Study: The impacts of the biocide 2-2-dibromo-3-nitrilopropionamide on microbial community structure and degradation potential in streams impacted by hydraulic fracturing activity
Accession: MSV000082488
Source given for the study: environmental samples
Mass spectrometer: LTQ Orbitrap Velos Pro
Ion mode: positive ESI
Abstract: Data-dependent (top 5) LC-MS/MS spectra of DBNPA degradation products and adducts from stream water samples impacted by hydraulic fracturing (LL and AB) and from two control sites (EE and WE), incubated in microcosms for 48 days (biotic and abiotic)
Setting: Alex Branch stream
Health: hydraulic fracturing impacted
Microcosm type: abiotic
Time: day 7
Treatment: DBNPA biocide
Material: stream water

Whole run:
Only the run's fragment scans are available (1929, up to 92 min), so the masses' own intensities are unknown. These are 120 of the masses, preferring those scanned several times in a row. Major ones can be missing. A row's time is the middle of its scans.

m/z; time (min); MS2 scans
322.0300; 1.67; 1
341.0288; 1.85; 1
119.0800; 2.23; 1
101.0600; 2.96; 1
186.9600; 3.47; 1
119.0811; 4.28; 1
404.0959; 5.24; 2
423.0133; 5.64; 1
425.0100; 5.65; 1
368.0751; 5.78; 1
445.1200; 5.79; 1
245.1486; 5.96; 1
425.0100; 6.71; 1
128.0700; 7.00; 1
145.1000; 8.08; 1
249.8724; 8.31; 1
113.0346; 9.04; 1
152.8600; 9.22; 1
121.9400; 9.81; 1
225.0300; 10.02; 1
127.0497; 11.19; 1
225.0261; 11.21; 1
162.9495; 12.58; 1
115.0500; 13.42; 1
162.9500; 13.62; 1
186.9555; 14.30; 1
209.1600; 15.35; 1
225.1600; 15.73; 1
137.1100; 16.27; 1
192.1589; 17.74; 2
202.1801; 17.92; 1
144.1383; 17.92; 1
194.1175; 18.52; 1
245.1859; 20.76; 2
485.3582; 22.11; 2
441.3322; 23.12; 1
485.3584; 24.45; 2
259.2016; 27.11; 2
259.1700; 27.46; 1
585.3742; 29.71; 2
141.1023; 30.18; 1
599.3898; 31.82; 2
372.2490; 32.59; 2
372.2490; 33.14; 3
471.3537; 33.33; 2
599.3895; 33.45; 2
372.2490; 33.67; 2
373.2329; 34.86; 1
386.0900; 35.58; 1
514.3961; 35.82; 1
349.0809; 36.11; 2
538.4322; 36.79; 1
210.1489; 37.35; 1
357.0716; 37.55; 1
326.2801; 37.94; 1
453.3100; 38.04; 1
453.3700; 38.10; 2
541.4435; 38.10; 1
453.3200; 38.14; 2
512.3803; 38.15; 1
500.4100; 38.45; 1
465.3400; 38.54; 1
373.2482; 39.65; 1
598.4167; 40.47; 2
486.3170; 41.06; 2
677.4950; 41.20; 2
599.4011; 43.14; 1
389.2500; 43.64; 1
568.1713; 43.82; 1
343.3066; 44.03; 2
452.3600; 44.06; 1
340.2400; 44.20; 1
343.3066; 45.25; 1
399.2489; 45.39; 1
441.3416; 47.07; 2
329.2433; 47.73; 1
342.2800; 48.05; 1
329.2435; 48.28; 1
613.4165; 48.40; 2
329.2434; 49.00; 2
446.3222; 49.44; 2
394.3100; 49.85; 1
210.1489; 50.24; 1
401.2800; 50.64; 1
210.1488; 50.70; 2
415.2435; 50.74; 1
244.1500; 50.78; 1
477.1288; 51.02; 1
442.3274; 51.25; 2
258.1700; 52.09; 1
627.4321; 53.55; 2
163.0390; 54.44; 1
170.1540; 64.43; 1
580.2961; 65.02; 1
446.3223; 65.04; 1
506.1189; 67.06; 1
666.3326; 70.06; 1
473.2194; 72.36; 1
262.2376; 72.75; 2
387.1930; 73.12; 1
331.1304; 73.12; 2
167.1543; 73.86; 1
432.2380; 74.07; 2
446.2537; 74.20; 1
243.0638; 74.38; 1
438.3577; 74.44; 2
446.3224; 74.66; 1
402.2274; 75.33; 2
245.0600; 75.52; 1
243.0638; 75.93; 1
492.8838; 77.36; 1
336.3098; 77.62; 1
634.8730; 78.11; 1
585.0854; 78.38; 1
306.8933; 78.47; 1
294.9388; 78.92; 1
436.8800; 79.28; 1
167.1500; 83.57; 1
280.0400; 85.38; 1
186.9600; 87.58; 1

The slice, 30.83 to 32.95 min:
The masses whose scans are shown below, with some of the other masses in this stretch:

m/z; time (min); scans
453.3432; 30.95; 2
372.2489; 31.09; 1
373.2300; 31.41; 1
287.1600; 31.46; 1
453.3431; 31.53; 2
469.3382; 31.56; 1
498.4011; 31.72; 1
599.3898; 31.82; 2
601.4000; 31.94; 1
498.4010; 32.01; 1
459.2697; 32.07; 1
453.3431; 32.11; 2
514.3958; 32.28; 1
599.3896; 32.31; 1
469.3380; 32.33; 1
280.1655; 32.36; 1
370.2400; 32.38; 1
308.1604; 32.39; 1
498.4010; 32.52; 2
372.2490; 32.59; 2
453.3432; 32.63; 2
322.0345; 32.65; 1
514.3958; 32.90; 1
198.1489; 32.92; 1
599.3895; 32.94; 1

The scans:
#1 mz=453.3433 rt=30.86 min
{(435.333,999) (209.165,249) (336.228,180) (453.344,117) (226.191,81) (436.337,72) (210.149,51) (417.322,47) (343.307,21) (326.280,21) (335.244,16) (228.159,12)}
[M+H]+ of C24H44N4O4; best candidate, uncertain: O=C1CCCCC(=O)NCCCCCCNC(=O)CCCCC(=O)NCCCCCCN1. (p = 0.65). Class: Lactams.
Peak assignments:
  453.344: C24H45N4O4+ (precursor)
  435.333: C24H43N4O3+
  417.322: C24H41N4O2+
  336.228: C18H30N3O3+
  226.191: C12H24N3O+
  210.149: C12H20NO2+
  209.165: C12H21N2O+
Structure candidates for C24H44N4O4 [M+H]+, most likely first:
  O=C1CCCCC(=O)NCCCCCCNC(=O)CCCCC(=O)NCCCCCCN1: 65%
  O=C1CCCCCNC(=O)CCCCCNC(=O)CCCCCNC(=O)CCCCCN1: 8%
  none of these: 27%

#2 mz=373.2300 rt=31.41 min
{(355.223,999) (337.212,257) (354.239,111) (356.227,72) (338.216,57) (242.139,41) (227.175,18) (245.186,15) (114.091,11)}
C18H33N2O6+; most likely C18H32N2O6 as [M+H]+. No structure assigned. (p = 0.98).
Peak assignments:
  355.223: C18H31N2O5+
  337.212: C18H29N2O4+
  242.139: C12H20NO4+
Structure candidates for C18H32N2O6 [M+H]+, most likely first:
  O=C(O)CCCCC(=O)NCCCCCCNC(=O)CCCCC(=O)O: 23%
  O=C(O)CCCCCNC(=O)CCCCCNC(=O)CCCCC(=O)O (in silico): 13%
  none of these: 64%

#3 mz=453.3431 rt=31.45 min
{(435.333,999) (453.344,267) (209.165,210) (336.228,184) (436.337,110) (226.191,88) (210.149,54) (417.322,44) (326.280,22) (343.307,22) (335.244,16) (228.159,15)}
[M+H]+ of C24H44N4O4; best candidate, uncertain: O=C1CCCCC(=O)NCCCCCCNC(=O)CCCCC(=O)NCCCCCCN1. (p = 0.65). Class: Lactams.
Peak assignments:
  453.344: C24H45N4O4+ (precursor)
  435.333: C24H43N4O3+
  417.322: C24H41N4O2+
  336.228: C18H30N3O3+
  226.191: C12H24N3O+
  210.149: C12H20NO2+
  209.165: C12H21N2O+
Structure candidates for C24H44N4O4 [M+H]+, most likely first:
  O=C1CCCCC(=O)NCCCCCCNC(=O)CCCCC(=O)NCCCCCCN1: 65%
  O=C1CCCCCNC(=O)CCCCCNC(=O)CCCCCNC(=O)CCCCCN1: 8%
  none of these: 27%

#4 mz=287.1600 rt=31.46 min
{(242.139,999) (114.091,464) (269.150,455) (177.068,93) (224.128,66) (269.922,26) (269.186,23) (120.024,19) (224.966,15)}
Ion formula probably C13H23N2O5+. (p = 0.81).
Peak assignments:
  269.150: C13H21N2O4+
  242.139: C12H20NO4+
  224.128: C12H18NO3+
  114.091: C6H12NO+

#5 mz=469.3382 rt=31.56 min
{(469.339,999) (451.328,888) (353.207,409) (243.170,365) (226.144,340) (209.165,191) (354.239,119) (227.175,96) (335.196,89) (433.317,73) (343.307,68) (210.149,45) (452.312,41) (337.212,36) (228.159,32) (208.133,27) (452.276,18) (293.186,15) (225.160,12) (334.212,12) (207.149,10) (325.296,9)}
C24H45N4O5+; most likely C24H44N4O5 as [M+H]+. No structure assigned. (p = 0.81).
Peak assignments:
  469.339: C24H45N4O5+ (precursor)
  452.312: C24H42N3O5+
  451.328: C24H43N4O4+
  433.317: C24H41N4O3+
  354.239: C18H32N3O4+
  353.207: C18H29N2O5+
  343.307: C18H39N4O2+
  337.212: C18H29N2O4+
  243.170: C12H23N2O3+
  227.175: C12H23N2O2+
  226.144: C12H20NO3+
  210.149: C12H20NO2+
  209.165: C12H21N2O+
Structure candidates for C24H44N4O5 [M+H]+, most likely first:
  O=C1CCCCC(=O)NCCCCCCNC(=O)CC(O)CCC(=O)NCCCCCCN1 (in silico): 9%
  O=C1CCCCC(=O)NCCCCCCNC(=O)C(O)CCCC(=O)NCCCCCCN1 (in silico): 3%
  O=C1CCCCC(=O)NCCCCC(O)CNC(=O)CCCCC(=O)NCCCCCCN1 (in silico): 3%
  none of these: 85%

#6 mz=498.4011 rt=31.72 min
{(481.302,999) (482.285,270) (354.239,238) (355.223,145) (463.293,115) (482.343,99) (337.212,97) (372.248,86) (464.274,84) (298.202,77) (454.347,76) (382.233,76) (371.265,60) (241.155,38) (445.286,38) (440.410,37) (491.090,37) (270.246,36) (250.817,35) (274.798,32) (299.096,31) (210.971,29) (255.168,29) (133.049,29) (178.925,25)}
Ion formula probably C26H52N5O4+. This scan alone may not settle the call. Much of the strong signal is not assigned to this ion.

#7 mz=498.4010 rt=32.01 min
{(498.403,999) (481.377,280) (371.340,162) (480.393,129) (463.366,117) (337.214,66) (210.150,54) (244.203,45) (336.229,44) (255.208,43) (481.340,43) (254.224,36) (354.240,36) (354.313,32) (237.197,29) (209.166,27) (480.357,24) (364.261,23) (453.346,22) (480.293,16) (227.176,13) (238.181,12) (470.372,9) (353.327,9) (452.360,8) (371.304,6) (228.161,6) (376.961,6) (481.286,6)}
C26H52N5O4+; most likely C26H51N5O4 as [M+H]+. No structure assigned. (p = 0.98).
Peak assignments:
  498.403: C26H52N5O4+ (precursor)
  481.377: C26H49N4O4+
  480.393: C26H50N5O3+
  463.366: C26H47N4O3+
  453.346: C24H45N4O4+
  354.240: C18H32N3O4+
  336.229: C20H32O4+•
  255.208: C14H27N2O2+
  254.224: C14H28N3O+
  238.181: C14H24NO2+
  237.197: C14H25N2O+
  227.176: C12H23N2O2+
  210.150: C12H20NO2+
  209.166: C12H21N2O+

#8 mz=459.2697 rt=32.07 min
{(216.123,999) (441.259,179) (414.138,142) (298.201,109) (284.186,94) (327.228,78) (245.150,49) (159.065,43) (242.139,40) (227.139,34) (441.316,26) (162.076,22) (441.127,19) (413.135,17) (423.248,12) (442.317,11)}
Mass differences fit H2O to 441.259. Candidate ion formulas, none certain: C22H39N2O8+ 0.61. The first would be C22H38N2O8 as [M+H]+. Under C22H39N2O8+: assigned product ions: 441.259 C22H37N2O7+, 327.228 C17H31N2O4+, 298.201 C16H28NO4+, 284.186 C15H26NO4+, 245.150 C11H21N2O4+, 242.139 C12H20NO4+, 216.123 C10H18NO4+, 159.065 C7H11O4+.

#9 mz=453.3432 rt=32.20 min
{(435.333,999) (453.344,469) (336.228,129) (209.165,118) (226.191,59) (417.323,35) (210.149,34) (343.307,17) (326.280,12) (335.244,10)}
[M+H]+ of C24H44N4O4; best candidate, uncertain: O=C1CCCCC(=O)NCCCCCCNC(=O)CCCCC(=O)NCCCCCCN1. (p = 0.64). Class: Lactams.
Peak assignments:
  453.344: C24H45N4O4+ (precursor)
  435.333: C24H43N4O3+
  336.228: C18H30N3O3+
  226.191: C12H24N3O+
  209.165: C12H21N2O+
Structure candidates for C24H44N4O4 [M+H]+, most likely first:
  O=C1CCCCC(=O)NCCCCCCNC(=O)CCCCC(=O)NCCCCCCN1: 64%
  O=C1CCCCCNC(=O)CCCCCNC(=O)CCCCCNC(=O)CCCCCN1: 8%
  none of these: 28%

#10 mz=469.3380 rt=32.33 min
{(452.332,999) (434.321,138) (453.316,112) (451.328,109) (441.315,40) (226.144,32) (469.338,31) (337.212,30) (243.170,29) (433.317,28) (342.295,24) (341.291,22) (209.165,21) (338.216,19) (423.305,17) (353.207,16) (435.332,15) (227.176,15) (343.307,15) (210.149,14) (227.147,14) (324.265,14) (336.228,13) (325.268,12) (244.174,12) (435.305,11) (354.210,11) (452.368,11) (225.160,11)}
Ion formula C24H45N4O5+; adduct and structure open. This scan alone may not settle the call.

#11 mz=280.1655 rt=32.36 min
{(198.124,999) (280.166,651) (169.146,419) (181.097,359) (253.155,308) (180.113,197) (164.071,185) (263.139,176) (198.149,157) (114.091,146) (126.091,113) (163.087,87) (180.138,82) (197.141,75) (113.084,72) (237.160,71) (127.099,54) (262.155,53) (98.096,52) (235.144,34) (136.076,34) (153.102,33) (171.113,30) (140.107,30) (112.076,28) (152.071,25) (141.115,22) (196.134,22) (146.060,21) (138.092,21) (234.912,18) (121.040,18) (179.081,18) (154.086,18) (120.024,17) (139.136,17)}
Ion formula C14H22N3O3+; adduct and structure open. (p = 0.99).
Peak assignments:
  280.166: C14H22N3O3+ (precursor)
  263.139: C14H19N2O3+
  262.155: C14H20N3O2+
  253.155: C13H21N2O3+
  237.160: C13H21N2O2+
  198.149: C11H20NO2+
  198.124: C9H16N3O2+
  181.097: C9H13N2O2+
  180.138: C11H18NO+
  180.113: C9H14N3O+
  164.071: C9H10NO2+
  163.087: C9H11N2O+
  126.091: C7H12NO+
  114.091: C6H12NO+
  98.096: C6H12N+

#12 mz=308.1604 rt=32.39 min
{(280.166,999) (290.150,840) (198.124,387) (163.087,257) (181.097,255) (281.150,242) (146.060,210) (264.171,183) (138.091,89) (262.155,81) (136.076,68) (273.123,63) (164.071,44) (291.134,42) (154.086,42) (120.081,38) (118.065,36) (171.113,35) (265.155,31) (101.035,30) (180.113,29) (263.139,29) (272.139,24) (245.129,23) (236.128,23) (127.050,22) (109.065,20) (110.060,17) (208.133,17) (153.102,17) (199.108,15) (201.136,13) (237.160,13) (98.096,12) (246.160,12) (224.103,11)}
Ion formula C15H22N3O4+; adduct and structure open. (p = 0.99).
Peak assignments:
  291.134: C15H19N2O4+
  290.150: C15H20N3O3+
  281.150: C14H21N2O4+
  280.166: C14H22N3O3+
  273.123: C15H17N2O3+
  264.171: C14H22N3O2+
  262.155: C14H20N3O2+
  198.124: C9H16N3O2+
  181.097: C9H13N2O2+
  164.071: C9H10NO2+
  163.087: C9H11N2O+
  154.086: C8H12NO2+
  146.060: C9H8NO+
  138.091: C8H12NO+
  136.076: C8H10NO+

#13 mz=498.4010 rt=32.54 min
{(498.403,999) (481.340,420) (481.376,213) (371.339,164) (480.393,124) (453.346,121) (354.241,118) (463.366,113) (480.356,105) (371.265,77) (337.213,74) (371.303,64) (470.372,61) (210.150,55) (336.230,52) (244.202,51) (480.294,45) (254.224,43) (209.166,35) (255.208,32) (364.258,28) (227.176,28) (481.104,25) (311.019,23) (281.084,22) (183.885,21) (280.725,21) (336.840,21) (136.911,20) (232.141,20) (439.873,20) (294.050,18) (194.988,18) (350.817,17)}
Mass differences fit NH3 to 481.376, H2O to 480.393, H2O + NH3 to 463.366, C2H7N to 453.346.

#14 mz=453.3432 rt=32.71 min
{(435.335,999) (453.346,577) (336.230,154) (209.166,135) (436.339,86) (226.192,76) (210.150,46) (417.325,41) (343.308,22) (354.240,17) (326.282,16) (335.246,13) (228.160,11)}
[M+H]+ of C24H44N4O4; best candidate, uncertain: O=C1CCCCC(=O)NCCCCCCNC(=O)CCCCC(=O)NCCCCCCN1. (p = 0.65). Class: Lactams.
Peak assignments:
  453.346: C24H45N4O4+ (precursor)
  435.335: C24H43N4O3+
  417.325: C24H41N4O2+
  210.150: C12H20NO2+
  209.166: C12H21N2O+
Structure candidates for C24H44N4O4 [M+H]+, most likely first:
  O=C1CCCCC(=O)NCCCCCCNC(=O)CCCCC(=O)NCCCCCCN1: 65%
  O=C1CCCCCNC(=O)CCCCCNC(=O)CCCCCNC(=O)CCCCCN1: 8%
  none of these: 27%

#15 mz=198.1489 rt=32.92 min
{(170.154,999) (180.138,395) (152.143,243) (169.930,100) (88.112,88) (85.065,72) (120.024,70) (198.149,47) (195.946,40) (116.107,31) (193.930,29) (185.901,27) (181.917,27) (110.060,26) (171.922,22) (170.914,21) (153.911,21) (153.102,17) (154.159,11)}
Ion formula C11H20NO2+; adduct and structure open. (p = 0.99).
Peak assignments:
  198.149: C11H20NO2+ (precursor)
  180.138: C11H18NO+
  170.154: C10H20NO+
  152.143: C10H18N+
  88.112: C5H14N+
  85.065: C5H9O+

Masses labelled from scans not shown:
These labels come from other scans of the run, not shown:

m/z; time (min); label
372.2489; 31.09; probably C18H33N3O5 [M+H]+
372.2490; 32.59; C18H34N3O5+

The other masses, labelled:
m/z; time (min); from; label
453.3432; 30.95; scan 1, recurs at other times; tentatively O=C1CCCCC(=O)NCCCCCCNC(=O)CCCCC(=O)NCCCCCCN1, C24H44N4O4 [M+H]+, usually a lab contaminant (perhaps background, or a peak's tail)
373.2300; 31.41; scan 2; probably C18H32N2O6 [M+H]+
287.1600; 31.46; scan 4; tentatively C13H23N2O5+
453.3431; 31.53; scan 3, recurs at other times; tentatively O=C1CCCCC(=O)NCCCCCCNC(=O)CCCCC(=O)NCCCCCCN1, C24H44N4O4 [M+H]+, usually a lab contaminant (perhaps background, or a peak's tail)
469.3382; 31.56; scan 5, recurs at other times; probably C24H44N4O5 [M+H]+ (perhaps background, or a peak's tail)
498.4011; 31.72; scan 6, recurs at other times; tentatively C26H52N5O4+ (the spectrum may be mixed) (perhaps background, or a peak's tail)
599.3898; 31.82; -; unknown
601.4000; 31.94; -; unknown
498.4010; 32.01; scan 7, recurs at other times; probably C26H51N5O4 [M+H]+ (perhaps background, or a peak's tail)
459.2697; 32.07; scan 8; unknown
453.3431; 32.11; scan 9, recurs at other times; tentatively O=C1CCCCC(=O)NCCCCCCNC(=O)CCCCC(=O)NCCCCCCN1, C24H44N4O4 [M+H]+, usually a lab contaminant (perhaps background, or a peak's tail)
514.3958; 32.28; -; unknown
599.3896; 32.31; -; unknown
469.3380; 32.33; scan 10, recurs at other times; probably C24H45N4O5+ (perhaps background, or a peak's tail)
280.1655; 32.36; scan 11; C14H22N3O3+
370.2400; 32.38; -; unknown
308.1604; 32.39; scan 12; C15H22N3O4+
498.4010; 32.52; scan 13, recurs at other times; unknown (perhaps background, or a peak's tail)
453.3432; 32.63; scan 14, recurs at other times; tentatively O=C1CCCCC(=O)NCCCCCCNC(=O)CCCCC(=O)NCCCCCCN1, C24H44N4O4 [M+H]+, usually a lab contaminant (perhaps background, or a peak's tail)
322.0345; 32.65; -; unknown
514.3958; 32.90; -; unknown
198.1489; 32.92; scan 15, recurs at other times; C11H20NO2+ (perhaps background, or a peak's tail)
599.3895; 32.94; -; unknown